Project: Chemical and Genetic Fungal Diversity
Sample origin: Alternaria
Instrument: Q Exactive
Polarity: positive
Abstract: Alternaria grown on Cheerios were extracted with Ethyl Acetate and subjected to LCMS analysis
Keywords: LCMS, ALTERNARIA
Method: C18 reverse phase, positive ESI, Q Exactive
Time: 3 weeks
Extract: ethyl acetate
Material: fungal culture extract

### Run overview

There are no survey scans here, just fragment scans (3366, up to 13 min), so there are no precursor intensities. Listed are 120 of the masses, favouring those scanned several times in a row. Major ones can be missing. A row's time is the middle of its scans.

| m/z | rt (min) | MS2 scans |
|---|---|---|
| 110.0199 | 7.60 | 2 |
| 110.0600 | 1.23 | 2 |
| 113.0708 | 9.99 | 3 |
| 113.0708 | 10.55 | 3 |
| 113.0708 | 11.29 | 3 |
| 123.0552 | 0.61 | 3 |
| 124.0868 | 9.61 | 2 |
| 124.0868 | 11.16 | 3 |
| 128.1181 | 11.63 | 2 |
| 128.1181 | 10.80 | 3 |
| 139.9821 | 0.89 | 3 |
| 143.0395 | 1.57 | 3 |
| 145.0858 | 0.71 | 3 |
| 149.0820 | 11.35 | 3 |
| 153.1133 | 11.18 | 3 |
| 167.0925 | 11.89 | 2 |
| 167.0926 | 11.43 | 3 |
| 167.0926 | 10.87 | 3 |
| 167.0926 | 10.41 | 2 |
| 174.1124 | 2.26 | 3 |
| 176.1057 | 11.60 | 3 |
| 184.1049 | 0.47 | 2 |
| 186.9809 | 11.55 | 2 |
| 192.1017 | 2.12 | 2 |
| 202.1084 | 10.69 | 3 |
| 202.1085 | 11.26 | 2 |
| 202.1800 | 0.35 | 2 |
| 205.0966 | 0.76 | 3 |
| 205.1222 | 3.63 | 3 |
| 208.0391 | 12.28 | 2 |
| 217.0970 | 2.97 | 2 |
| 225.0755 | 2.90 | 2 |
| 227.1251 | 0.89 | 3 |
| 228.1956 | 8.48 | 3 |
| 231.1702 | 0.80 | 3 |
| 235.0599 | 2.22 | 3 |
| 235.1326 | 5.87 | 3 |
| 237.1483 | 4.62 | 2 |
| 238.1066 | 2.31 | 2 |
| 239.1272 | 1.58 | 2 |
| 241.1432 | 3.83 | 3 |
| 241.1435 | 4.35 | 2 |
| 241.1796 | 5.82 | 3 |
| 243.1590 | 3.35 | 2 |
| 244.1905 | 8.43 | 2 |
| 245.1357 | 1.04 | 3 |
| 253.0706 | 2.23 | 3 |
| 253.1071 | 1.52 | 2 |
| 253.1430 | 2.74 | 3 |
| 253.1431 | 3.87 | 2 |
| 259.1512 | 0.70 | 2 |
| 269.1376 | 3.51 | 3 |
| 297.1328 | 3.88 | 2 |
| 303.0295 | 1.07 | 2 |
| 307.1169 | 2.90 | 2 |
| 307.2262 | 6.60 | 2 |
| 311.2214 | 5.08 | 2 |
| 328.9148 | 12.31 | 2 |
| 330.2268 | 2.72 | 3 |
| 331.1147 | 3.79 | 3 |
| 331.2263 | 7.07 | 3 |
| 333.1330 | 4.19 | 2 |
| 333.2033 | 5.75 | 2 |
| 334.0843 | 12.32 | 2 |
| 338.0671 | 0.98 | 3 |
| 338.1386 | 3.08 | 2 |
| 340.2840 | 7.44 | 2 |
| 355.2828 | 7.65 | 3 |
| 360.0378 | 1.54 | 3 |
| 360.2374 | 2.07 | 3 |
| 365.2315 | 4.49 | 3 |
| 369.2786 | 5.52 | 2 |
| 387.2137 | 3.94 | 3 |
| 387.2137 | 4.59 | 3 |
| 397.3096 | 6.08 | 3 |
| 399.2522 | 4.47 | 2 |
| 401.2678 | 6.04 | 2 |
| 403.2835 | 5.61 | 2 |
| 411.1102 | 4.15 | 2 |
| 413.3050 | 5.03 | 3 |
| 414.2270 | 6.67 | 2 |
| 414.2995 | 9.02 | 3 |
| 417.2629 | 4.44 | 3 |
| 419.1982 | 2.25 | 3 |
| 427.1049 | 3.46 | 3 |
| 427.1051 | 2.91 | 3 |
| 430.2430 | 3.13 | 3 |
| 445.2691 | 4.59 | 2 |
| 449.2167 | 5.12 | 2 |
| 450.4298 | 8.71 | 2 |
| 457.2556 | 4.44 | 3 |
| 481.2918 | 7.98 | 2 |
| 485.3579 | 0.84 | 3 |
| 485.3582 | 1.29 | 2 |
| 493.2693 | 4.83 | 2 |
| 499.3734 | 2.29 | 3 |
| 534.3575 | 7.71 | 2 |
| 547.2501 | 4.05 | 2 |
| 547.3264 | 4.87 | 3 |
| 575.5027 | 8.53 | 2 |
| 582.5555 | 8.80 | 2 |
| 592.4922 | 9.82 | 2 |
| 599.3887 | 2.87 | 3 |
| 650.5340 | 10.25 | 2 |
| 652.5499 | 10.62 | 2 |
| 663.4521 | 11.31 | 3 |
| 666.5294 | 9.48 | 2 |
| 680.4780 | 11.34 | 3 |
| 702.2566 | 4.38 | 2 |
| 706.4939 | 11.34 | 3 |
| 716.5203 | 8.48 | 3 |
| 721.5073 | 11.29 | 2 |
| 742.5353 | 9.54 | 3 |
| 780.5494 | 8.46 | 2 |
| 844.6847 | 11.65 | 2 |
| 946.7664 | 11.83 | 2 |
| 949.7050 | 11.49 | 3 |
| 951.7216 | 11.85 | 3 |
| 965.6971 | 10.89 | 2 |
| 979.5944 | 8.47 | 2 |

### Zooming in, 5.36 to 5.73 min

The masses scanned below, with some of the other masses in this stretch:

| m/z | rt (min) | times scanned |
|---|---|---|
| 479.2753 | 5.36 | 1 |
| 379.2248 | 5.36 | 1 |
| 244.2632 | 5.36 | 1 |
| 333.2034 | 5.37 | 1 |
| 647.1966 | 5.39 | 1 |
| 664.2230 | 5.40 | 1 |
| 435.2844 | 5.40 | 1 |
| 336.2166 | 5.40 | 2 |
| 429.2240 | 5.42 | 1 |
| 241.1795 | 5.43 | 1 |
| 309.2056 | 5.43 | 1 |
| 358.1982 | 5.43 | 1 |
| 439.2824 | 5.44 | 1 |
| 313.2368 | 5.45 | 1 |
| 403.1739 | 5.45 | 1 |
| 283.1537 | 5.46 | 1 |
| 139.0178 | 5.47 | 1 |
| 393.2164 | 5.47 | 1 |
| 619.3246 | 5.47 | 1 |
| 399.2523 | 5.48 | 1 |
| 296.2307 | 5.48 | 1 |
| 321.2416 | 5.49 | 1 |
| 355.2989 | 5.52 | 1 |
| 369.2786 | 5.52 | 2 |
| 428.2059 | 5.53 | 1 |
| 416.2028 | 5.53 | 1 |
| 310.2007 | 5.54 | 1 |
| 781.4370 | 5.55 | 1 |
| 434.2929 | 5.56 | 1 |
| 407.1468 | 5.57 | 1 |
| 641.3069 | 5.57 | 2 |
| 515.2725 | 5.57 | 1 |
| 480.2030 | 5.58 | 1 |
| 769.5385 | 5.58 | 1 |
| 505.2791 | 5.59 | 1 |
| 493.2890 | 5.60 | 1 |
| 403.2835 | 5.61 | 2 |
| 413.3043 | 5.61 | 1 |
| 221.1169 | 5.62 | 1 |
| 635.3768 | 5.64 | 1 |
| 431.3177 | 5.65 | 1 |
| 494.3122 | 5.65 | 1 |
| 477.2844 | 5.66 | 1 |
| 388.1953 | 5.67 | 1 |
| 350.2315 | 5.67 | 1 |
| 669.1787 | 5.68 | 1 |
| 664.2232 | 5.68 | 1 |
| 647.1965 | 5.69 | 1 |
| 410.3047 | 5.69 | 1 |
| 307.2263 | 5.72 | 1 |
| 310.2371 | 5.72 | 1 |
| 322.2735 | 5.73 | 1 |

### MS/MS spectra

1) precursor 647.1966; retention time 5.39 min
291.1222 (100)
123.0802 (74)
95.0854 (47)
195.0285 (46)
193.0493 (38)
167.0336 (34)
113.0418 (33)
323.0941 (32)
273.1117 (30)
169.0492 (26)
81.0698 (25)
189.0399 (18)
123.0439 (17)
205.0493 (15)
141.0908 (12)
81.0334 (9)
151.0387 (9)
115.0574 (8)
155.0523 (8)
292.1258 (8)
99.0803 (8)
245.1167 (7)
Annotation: Low-mass fragments fit 169.0492 C8H9O4+, 141.0908 C8H13O2+, 123.0802 C8H11O+, 123.0439 C7H7O2+, 99.0803 C6H11O+, 95.0854 C7H11+, 81.0698 C6H9+, 81.0334 C5H5O+.

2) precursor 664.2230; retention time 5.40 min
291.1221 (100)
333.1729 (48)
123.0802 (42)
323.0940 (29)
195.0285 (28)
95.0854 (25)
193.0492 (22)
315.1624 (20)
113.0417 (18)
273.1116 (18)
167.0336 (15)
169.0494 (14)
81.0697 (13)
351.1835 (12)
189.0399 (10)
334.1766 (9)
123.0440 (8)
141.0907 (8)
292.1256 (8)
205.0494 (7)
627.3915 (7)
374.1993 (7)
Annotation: Low-mass fragments fit 169.0494 C8H9O4+, 141.0907 C8H13O2+, 123.0802 C8H11O+, 123.0440 C7H7O2+, 95.0854 C7H11+, 81.0697 C6H9+.

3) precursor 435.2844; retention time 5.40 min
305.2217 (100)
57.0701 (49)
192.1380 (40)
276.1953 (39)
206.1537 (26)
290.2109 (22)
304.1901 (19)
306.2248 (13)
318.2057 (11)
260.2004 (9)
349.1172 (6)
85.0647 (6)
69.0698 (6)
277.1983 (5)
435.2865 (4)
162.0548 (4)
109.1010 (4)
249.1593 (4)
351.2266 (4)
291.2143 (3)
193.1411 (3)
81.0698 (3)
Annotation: Ion formula probably C24H39N2O5+. A better scan would help confirm this.
Fragment ions: 57.0701 = C4H9+ | 69.0698 = C5H9+ | 85.0647 = C5H9O+ | 162.0548 = C9H8NO2+ | 192.1380 = C12H18NO+ | 206.1537 = C13H20NO+ | 260.2004 = C17H26NO+ | 276.1953 = C17H26NO2+ | 290.2109 = C18H28NO2+ | 304.1901 = C18H26NO3+ | 305.2217 = C18H29N2O2+ | 318.2057 = C19H28NO3+ | 435.2865 = precursor

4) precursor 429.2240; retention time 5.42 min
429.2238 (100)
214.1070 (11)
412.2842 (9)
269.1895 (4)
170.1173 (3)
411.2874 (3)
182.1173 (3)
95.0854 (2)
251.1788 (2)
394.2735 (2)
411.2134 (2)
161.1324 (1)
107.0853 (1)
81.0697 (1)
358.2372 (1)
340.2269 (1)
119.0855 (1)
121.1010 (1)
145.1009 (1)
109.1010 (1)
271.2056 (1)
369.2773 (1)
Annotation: Ion formula probably C23H34NaO6+.

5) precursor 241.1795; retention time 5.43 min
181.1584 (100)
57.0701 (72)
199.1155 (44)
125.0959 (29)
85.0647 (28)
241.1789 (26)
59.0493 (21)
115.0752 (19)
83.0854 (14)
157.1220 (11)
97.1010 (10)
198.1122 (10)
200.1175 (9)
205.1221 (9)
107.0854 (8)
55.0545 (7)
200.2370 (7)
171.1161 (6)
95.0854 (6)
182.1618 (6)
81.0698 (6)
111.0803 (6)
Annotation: C14H25O3+; most likely C14H24O3 as [M+H]+. No structure assigned.
Fragment ions: 55.0545 = C4H7+ | 57.0701 = C4H9+ | 59.0493 = C3H7O+ | 81.0698 = C6H9+ | 83.0854 = C6H11+ | 85.0647 = C5H9O+ | 95.0854 = C7H11+ | 97.1010 = C7H13+ | 107.0854 = C8H11+ | 111.0803 = C7H11O+ | 115.0752 = C6H11O2+ | 125.0959 = C8H13O+ | 157.1220 = C9H17O2+ (loss of C5H8O) | 171.1161 = C13H15+ | 181.1584 = C12H21O+ (loss of C2H4O2) | 241.1789 = precursor

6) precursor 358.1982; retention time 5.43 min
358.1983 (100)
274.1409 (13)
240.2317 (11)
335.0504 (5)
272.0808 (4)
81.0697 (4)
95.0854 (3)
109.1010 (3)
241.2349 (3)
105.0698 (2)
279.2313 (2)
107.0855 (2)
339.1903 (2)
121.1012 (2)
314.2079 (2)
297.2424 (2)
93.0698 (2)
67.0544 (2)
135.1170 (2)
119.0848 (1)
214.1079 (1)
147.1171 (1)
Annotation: Ion formula probably C19H29NNaO4+.
Fragment ions: 67.0544 = C5H7+ | 81.0697 = C6H9+ | 93.0698 = C7H9+ | 95.0854 = C7H11+ | 105.0698 = C8H9+ | 107.0855 = C8H11+ | 109.1010 = C8H13+ | 119.0848 = C9H11+ | 135.1170 = C10H15+ | 147.1171 = C11H15+ | 214.1079 = C10H16NO4+ | 274.1409 = C14H21NNaO3+ (loss of C5H8O) | 314.2079 = C18H29NNaO2+ (loss of CO2) | 358.1983 = precursor

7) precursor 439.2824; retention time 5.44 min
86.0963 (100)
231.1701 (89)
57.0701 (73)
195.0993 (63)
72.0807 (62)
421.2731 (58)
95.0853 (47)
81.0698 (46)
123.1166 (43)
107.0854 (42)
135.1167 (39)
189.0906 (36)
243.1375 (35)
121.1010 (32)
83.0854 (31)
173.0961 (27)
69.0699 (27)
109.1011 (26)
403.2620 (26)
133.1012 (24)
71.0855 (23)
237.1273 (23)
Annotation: Tentative formulas, best first: C22H40N4O3P+, score 0.09. Losses from the precursor: H2O to 421.2731, 2 H2O to 403.2620. Low-mass fragments fit 135.1167 C10H15+, 133.1012 C10H13+, 123.1166 C9H15+, 109.1011 C8H13+, 107.0854 C8H11+, 95.0853 C7H11+, 86.0963 C5H12N+, 83.0854 C6H11+, 81.0698 C6H9+, 72.0807 C4H10N+, 71.0855 C5H11+, 69.0699 C5H9+, 57.0701 C4H9+.

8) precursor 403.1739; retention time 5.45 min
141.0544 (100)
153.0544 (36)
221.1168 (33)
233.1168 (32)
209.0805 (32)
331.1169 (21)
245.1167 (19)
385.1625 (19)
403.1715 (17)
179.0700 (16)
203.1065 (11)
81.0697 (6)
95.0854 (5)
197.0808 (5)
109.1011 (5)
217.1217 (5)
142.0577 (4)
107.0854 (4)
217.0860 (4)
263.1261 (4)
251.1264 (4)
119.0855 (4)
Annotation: C22H27O7+; most likely C22H26O7 as [M+H]+. No structure assigned.
Fragment ions: 81.0697 = C6H9+ | 95.0854 = C7H11+ | 107.0854 = C8H11+ | 109.1011 = C8H13+ | 141.0544 = C7H9O3+ | 153.0544 = C8H9O3+ | 179.0700 = C10H11O3+ | 197.0808 = C10H13O4+ | 203.1065 = C13H15O2+ | 209.0805 = C11H13O4+ | 217.1217 = C14H17O2+ | 221.1168 = C13H17O3+ | 233.1168 = C14H17O3+ | 245.1167 = C15H17O3+ | 331.1169 = C18H19O6+ (loss of C4H8O) | 403.1715 = precursor

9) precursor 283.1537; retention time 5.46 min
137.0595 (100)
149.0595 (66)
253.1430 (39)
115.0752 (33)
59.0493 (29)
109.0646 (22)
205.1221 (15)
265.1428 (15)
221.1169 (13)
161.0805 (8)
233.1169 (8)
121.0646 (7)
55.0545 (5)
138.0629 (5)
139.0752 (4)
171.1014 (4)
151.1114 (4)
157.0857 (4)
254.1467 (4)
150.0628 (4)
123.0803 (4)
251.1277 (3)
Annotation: The ion is C15H23O5+.
Fragment ions: 55.0545 = C4H7+ | 59.0493 = C3H7O+ | 109.0646 = C7H9O+ | 115.0752 = C6H11O2+ | 121.0646 = C8H9O+ | 137.0595 = C8H9O2+ | 139.0752 = C8H11O2+ | 149.0595 = C9H9O2+ | 161.0805 = C7H13O4+ | 171.1014 = C9H15O3+ | 205.1221 = C13H17O2+ (loss of C2H6O3) | 221.1169 = C13H17O3+ (loss of C2H6O2) | 233.1169 = C14H17O3+ | 253.1430 = C14H21O4+ (loss of CH2O) | 265.1428 = C15H21O4+ (loss of H2O)

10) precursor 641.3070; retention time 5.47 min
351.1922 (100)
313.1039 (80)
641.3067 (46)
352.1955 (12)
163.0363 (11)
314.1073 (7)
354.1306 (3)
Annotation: C37H46NaO8+; most likely C37H46O8 as [M+Na]+. No structure assigned.
Fragment ions: 163.0363 = C7H8NaO3+ | 313.1039 = C16H18NaO5+ | 351.1922 = C21H28NaO3+ | 641.3067 = precursor

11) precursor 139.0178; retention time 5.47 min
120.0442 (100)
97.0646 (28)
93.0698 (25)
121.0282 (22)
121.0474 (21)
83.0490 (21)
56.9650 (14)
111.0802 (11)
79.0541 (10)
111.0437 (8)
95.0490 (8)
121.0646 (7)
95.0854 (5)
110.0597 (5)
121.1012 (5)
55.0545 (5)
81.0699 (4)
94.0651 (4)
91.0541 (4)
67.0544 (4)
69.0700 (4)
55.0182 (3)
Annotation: Reads as calcium adduct ion (CaC4H7N2O+). A better scan would help confirm this.

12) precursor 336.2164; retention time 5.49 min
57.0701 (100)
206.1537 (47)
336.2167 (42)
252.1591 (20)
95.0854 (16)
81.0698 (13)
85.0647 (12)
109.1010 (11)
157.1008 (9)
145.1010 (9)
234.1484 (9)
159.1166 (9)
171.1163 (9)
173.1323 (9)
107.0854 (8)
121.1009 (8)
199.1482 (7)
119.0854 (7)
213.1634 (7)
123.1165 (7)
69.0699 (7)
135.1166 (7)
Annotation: C19H30NO4+; most likely C19H29NO4 as [M+H]+. No structure assigned.
Fragment ions: 57.0701 = C4H9+ | 69.0699 = C5H9+ | 81.0698 = C6H9+ | 85.0647 = C5H9O+ | 95.0854 = C7H11+ | 107.0854 = C8H11+ | 109.1010 = C8H13+ | 119.0854 = C9H11+ | 123.1165 = C9H15+ | 135.1166 = C10H15+ | 145.1010 = C11H13+ | 157.1008 = C12H13+ | 159.1166 = C12H15+ | 171.1163 = C13H15+ | 173.1323 = C13H17+ | 199.1482 = C15H19+ | 206.1537 = C13H20NO+ | 213.1634 = C16H21+ | 234.1484 = C14H20NO2+ | 252.1591 = C14H22NO3+ (loss of C5H8O) | 336.2167 = precursor

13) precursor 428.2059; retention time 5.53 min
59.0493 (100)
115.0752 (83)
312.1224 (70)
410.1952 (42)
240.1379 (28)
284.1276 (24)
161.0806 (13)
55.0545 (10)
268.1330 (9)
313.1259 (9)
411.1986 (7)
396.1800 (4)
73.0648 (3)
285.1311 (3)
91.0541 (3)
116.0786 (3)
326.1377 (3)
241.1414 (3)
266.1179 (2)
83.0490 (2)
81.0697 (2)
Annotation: The ion is C24H30NO6+.
Fragment ions: 55.0545 = C4H7+ | 59.0493 = C3H7O+ | 115.0752 = C6H11O2+ | 161.0806 = C7H13O4+ | 240.1379 = C16H18NO+ | 268.1330 = C17H18NO2+ | 284.1276 = C17H18NO3+ | 312.1224 = C18H18NO4+ | 396.1800 = C23H26NO5+ (loss of CH4O) | 410.1952 = C24H28NO5+ (loss of H2O)

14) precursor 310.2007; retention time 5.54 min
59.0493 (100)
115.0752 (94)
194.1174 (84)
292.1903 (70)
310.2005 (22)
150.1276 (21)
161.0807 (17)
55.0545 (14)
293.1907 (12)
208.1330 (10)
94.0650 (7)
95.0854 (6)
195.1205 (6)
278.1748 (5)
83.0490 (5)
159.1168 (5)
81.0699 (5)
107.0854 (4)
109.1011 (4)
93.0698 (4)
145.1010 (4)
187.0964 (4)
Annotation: The ion is C17H28NO4+.
Fragment ions: 55.0545 = C4H7+ | 59.0493 = C3H7O+ | 81.0699 = C6H9+ | 83.0490 = C5H7O+ | 94.0650 = C6H8N+ | 95.0854 = C7H11+ | 107.0854 = C8H11+ | 115.0752 = C6H11O2+ | 150.1276 = C10H16N+ | 159.1168 = C12H15+ | 161.0807 = C7H13O4+ | 194.1174 = C11H16NO2+ | 208.1330 = C12H18NO2+ | 278.1748 = C16H24NO3+ (loss of CH4O) | 292.1903 = C17H26NO3+ (loss of H2O) | 310.2005 = precursor

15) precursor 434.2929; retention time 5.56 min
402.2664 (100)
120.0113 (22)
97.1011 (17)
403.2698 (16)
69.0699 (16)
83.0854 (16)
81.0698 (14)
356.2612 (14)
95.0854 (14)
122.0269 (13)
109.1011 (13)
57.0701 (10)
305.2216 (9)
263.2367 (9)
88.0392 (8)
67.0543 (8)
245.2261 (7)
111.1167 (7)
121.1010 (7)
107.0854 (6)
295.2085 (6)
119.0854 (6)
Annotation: C22H44NO5S+; most likely C22H43NO5S as [M+H]+. No structure assigned.
Fragment ions: 57.0701 = C4H9+ | 67.0543 = C5H7+ | 69.0699 = C5H9+ | 81.0698 = C6H9+ | 83.0854 = C6H11+ | 88.0392 = C3H6NO2+ | 95.0854 = C7H11+ | 97.1011 = C7H13+ | 107.0854 = C8H11+ | 109.1011 = C8H13+ | 111.1167 = C8H15+ | 119.0854 = C9H11+ | 120.0113 = C3H6NO2S+ | 122.0269 = C3H8NO2S+ | 263.2367 = C18H31O+ | 356.2612 = C20H38NO2S+ (loss of C2H6O3) | 402.2664 = C21H40NO4S+ (loss of CH4O)

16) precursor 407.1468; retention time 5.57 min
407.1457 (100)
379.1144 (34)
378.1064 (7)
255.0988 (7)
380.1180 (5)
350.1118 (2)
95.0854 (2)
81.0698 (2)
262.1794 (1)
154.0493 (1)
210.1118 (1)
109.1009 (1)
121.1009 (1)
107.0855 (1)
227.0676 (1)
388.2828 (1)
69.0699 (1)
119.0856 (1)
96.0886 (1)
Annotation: Ion formula probably C22H24NaO6+. This ion alone may not settle the call.
Fragment ions: 81.0698 = C6H9+ | 95.0854 = C7H11+ | 255.0988 = C14H16NaO3+ | 378.1064 = C20H19NaO6+• | 379.1144 = C20H20NaO6+ (loss of C2H4) | 407.1457 = precursor

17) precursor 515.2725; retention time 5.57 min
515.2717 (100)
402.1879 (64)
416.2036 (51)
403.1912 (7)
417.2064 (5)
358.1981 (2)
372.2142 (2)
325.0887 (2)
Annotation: Tentative formulas, best first: C26H40N2NaO7+, score 0.12.

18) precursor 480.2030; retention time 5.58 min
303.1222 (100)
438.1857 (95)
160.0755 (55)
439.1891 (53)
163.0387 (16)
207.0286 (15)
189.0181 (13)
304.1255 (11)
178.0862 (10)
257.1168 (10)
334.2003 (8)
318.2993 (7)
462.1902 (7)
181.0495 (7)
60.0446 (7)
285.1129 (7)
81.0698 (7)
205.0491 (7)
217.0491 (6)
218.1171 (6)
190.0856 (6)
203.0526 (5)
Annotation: Low-mass fragments fit 81.0698 C6H9+, 60.0446 C2H6NO+.

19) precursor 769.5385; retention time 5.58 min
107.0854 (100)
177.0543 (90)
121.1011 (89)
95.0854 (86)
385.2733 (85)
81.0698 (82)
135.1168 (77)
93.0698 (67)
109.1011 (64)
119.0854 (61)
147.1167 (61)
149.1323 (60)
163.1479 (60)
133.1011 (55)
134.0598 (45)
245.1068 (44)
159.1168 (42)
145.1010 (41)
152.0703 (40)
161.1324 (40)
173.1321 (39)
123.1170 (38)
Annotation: Possibly a dimer of the ion at 385.2733. Low-mass fragments fit 173.1321 C13H17+, 163.1479 C12H19+, 161.1324 C12H17+, 159.1168 C12H15+, 152.0703 C8H10NO2+, 149.1323 C11H17+, 147.1167 C11H15+, 145.1010 C11H13+, 135.1168 C10H15+, 133.1011 C10H13+, 123.1170 C9H15+, 119.0854 C9H11+, 109.1011 C8H13+, 107.0854 C8H11+, 95.0854 C7H11+, 93.0698 C7H9+, 81.0698 C6H9+.

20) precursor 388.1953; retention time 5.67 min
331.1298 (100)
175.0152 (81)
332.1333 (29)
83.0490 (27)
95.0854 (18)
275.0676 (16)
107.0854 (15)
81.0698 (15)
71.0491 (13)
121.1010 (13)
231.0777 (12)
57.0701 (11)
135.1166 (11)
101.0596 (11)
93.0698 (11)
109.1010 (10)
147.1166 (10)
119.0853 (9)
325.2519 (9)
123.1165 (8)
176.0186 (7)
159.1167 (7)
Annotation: Ion formula probably C21H27N2O5+. What was isolated is the M+1 isotope of that ion.

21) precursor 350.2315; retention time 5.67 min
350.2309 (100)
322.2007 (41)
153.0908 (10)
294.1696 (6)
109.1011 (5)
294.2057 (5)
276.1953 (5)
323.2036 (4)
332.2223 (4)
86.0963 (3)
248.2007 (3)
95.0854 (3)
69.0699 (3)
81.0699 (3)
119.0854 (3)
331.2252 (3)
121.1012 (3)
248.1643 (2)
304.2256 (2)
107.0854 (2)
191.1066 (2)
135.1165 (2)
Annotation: The ion is C20H32NO4+.
Fragment ions: 69.0699 = C5H9+ | 81.0699 = C6H9+ | 86.0963 = C5H12N+ | 95.0854 = C7H11+ | 107.0854 = C8H11+ | 109.1011 = C8H13+ | 119.0854 = C9H11+ | 135.1165 = C10H15+ | 153.0908 = C9H13O2+ | 191.1066 = C12H15O2+ | 248.1643 = C15H22NO2+ | 248.2007 = C16H26NO+ | 276.1953 = C17H26NO2+ (loss of C3H6O2) | 294.1696 = C16H24NO4+ (loss of C4H8) | 294.2057 = C17H28NO3+ (loss of C3H4O) | 322.2007 = C18H28NO4+ (loss of C2H4) | 332.2223 = C20H30NO3+ (loss of H2O) | 350.2309 = precursor

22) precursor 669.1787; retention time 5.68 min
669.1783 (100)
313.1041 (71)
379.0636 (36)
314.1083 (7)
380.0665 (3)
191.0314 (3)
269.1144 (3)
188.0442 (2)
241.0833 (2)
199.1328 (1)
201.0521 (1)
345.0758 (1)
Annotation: Tentative formulas, best first: C26H38O18P+, score 0.25.

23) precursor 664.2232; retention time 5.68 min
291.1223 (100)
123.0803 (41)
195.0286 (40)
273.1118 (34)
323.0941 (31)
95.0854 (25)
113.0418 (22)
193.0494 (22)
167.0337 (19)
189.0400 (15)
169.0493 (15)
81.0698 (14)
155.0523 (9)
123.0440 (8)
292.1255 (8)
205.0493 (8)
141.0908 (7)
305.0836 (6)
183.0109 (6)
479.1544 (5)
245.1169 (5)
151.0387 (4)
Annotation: Low-mass fragments fit 169.0493 C8H9O4+, 141.0908 C8H13O2+, 123.0803 C8H11O+, 123.0440 C7H7O2+, 95.0854 C7H11+, 81.0698 C6H9+.

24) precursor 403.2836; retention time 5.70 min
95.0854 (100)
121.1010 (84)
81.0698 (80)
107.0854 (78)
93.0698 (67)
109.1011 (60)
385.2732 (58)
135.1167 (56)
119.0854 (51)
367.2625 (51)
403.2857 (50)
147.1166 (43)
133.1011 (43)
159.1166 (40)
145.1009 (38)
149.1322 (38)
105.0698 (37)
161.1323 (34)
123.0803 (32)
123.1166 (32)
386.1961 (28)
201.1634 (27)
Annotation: Tentatively terpestacin, CC1=CCC2(C)C(=O)C(O)=C(C(C)CO)C2CC=C(C)C(O)CCC(C)=CCC1 (C25H38O4, [M+H]+).
Fragment ions: 81.0698 = C6H9+ | 93.0698 = C7H9+ | 95.0854 = C7H11+ | 105.0698 = C8H9+ | 107.0854 = C8H11+ | 109.1011 = C8H13+ | 119.0854 = C9H11+ | 123.0803 = C8H11O+ | 123.1166 = C9H15+ | 133.1011 = C10H13+ | 135.1167 = C10H15+ | 145.1009 = C11H13+ | 147.1166 = C11H15+ | 149.1322 = C11H17+ | 159.1166 = C12H15+ | 161.1323 = C12H17+ | 201.1634 = C15H21+ | 367.2625 = C25H35O2+ (loss of 2 H2O) | 385.2732 = C25H37O3+ (loss of H2O) | 403.2857 = precursor
Possible structures for C25H38O4 [M+H]+ (probability): terpestacin, CC1=CCC2(C)C(=O)C(O)=C(C(C)CO)C2CC=C(C)C(O)CCC(C)=CCC1: 51% | not listed: 49%

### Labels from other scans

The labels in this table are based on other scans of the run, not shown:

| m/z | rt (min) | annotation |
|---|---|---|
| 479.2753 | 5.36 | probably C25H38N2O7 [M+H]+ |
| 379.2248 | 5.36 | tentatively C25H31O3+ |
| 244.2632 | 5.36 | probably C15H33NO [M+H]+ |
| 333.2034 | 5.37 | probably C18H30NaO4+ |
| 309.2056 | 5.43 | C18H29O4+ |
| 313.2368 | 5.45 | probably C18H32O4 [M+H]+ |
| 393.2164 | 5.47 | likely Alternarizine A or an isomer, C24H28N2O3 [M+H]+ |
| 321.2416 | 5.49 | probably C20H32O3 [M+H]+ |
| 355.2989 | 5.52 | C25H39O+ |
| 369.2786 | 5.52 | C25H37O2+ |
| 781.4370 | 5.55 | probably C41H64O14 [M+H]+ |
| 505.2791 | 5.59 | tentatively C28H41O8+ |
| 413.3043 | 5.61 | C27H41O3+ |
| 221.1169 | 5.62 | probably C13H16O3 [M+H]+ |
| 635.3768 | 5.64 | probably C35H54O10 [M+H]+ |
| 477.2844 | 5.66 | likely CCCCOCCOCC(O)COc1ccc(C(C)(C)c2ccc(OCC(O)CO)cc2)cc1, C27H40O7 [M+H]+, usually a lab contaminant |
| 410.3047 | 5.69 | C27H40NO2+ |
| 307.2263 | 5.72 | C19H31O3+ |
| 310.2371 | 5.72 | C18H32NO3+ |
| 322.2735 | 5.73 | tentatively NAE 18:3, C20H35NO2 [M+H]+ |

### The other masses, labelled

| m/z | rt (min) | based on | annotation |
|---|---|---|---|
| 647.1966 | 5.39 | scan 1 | unknown |
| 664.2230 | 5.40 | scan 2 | unknown |
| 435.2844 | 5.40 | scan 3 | tentatively C24H39N2O5+ |
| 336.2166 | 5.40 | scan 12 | probably C19H29NO4 [M+H]+ |
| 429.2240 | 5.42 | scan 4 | tentatively C23H34NaO6+ |
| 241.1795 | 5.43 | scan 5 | probably C14H24O3 [M+H]+ |
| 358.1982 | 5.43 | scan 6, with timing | probably [M+Na]+ of the molecule that gives 336.2166 (C19H29NO4) |
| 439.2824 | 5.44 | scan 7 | unknown |
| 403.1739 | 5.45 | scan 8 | probably C22H26O7 [M+H]+ |
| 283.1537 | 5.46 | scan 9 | C15H23O5+ |
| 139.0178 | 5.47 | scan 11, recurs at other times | probably a calcium adduct ion (perhaps background, or a peak's tail) |
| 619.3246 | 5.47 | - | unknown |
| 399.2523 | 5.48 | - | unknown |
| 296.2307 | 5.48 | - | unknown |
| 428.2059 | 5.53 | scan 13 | C24H30NO6+ |
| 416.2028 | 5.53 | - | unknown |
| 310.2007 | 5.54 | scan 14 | C17H28NO4+ |
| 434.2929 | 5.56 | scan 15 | probably C22H43NO5S [M+H]+ |
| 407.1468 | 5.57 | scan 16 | tentatively C22H24NaO6+ |
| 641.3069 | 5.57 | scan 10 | probably C37H46O8 [M+Na]+ |
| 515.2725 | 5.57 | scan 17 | unknown |
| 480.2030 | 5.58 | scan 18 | unknown |
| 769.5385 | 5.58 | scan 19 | unknown |
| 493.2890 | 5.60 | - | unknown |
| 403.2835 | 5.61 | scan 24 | tentatively terpestacin, C25H38O4 [M+H]+ |
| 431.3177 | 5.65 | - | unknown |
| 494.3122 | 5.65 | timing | probably [M+NH4]+ of the molecule that gives 477.2844 (C27H40O7), usually a lab contaminant |
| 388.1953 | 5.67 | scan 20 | perhaps an isotope peak of C21H27N2O5+ |
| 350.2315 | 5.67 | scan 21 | C20H32NO4+ |
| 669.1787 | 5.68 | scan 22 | unknown |
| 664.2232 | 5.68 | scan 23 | unknown |
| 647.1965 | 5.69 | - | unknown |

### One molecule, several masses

- At 5.40 min, 2 masses probably come from one molecule, C19H29NO4: 336.2166 [M+H]+ and 358.1982 [M+Na]+.
- At 5.66 min, 2 masses probably come from one molecule, likely CCCCOCCOCC(O)COc1ccc(C(C)(C)c2ccc(OCC(O)CO)cc2)cc1 (C27H40O7), usually a lab contaminant: 477.2844 [M+H]+ and 494.3122 [M+NH4]+.